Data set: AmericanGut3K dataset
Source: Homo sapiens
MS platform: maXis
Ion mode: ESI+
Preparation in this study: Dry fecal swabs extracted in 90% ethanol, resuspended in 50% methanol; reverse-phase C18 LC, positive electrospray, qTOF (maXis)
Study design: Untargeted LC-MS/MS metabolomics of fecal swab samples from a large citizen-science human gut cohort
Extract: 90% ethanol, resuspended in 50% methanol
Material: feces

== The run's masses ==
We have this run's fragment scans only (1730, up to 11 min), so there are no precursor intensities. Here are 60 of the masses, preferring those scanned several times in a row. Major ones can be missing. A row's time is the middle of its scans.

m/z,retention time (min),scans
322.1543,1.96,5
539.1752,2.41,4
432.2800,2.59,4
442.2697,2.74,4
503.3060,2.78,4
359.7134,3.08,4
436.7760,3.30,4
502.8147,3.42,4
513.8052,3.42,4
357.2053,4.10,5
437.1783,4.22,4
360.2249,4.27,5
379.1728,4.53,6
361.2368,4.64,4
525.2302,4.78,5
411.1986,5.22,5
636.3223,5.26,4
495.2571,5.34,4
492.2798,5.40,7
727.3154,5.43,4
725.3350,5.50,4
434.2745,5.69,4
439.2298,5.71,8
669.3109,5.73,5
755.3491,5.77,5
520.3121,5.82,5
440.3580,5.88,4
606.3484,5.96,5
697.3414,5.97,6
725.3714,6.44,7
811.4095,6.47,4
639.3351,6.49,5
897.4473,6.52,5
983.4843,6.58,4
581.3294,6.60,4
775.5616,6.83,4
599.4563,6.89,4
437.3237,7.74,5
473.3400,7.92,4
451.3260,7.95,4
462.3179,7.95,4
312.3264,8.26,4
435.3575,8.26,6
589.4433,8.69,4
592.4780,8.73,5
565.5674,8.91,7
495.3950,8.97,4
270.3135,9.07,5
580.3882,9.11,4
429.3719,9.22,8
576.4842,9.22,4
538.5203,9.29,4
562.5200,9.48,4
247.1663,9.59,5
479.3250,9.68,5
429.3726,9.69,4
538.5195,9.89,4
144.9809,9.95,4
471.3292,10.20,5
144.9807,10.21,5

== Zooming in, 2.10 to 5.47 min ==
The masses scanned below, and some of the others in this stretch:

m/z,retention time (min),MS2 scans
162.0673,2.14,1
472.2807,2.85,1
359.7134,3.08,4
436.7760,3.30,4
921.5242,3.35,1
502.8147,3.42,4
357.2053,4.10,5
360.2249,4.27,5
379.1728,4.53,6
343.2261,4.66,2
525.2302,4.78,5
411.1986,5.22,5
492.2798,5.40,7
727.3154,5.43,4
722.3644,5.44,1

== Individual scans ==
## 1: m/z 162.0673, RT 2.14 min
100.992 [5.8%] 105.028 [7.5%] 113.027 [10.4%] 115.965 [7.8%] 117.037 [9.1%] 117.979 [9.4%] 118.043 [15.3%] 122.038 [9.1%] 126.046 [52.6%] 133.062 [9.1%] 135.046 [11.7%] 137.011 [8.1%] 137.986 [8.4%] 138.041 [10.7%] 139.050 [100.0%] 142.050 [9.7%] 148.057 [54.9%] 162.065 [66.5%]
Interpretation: Precursor loses 2 H2O to 126.046.

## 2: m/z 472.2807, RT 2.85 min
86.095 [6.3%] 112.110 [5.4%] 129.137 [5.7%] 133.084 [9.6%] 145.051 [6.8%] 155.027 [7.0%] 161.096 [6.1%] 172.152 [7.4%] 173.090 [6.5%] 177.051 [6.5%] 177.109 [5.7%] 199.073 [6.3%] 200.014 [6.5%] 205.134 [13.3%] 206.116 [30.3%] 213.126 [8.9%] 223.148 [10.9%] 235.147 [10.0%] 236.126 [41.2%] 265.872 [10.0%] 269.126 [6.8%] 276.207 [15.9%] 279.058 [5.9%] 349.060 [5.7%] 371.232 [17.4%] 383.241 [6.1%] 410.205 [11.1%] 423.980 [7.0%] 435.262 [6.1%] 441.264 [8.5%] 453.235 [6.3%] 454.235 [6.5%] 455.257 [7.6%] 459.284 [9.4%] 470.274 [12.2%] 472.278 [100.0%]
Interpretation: Candidate ion formulas, none certain: C26H38N3O5+ 0.45.

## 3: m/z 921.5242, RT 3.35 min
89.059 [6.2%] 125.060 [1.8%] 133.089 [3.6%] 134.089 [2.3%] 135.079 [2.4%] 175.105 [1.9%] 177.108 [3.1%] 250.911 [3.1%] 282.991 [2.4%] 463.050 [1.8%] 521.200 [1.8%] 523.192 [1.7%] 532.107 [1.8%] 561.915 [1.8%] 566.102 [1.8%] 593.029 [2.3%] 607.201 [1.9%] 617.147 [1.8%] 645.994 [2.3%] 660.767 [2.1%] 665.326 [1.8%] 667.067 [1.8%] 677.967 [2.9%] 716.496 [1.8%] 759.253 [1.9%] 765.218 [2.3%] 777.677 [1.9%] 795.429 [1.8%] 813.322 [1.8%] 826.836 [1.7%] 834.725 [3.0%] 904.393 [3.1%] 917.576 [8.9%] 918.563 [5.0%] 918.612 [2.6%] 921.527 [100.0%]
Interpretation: Assigned product ions: 135.079 C9H11O+, 89.059 C4H9O2+. Ion formula probably C40H82NaO21+.

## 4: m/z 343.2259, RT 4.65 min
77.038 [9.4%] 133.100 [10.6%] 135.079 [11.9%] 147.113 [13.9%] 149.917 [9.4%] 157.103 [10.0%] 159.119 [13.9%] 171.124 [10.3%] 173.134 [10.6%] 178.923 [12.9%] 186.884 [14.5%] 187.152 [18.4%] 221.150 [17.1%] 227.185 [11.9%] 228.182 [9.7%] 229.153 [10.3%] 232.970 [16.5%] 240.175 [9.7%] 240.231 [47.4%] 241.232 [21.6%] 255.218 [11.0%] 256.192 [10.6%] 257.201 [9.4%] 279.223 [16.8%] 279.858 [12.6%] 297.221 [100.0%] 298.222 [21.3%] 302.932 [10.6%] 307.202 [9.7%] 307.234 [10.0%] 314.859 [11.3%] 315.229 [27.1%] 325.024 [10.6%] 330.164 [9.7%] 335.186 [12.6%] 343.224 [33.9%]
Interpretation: Peaks explained: 315.229 C21H31O2+, 297.221 C21H29O+. Composition C22H31O3+; not identified further. Some main peaks are unassigned, so the spectrum may be mixed.

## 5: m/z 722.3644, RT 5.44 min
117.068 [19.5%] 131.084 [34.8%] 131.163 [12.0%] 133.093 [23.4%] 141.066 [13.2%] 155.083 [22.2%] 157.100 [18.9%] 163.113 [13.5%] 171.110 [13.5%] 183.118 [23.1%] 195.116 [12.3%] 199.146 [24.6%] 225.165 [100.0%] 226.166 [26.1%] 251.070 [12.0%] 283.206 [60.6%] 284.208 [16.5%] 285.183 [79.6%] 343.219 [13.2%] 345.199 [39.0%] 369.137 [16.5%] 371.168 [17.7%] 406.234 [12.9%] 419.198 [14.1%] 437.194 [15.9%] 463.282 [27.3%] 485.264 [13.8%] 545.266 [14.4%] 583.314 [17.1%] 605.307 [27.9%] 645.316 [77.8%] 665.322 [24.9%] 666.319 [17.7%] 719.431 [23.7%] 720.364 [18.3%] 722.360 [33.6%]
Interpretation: Ion formula probably C33H56NO16+. This scan alone may not settle the call.

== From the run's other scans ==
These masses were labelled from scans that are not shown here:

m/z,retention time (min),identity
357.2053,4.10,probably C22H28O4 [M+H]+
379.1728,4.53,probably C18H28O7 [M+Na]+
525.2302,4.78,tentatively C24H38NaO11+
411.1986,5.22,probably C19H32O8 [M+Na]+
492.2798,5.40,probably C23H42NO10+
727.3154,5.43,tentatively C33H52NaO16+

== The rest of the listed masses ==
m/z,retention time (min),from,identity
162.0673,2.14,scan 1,unassigned
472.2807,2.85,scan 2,unassigned
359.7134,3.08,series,"probably a PEG-type polymer or detergent, one of a series with steps of C2H4O"
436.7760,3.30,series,"probably a PEG-type polymer or detergent, one of a series with steps of C2H4O"
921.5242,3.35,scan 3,tentatively C40H82NaO21+
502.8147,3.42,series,"probably a PEG-type polymer or detergent, one of a series with steps of C2H4O"
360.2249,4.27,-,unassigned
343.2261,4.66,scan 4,probably C22H31O3+ (the spectrum may be mixed)
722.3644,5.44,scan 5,tentatively C33H56NO16+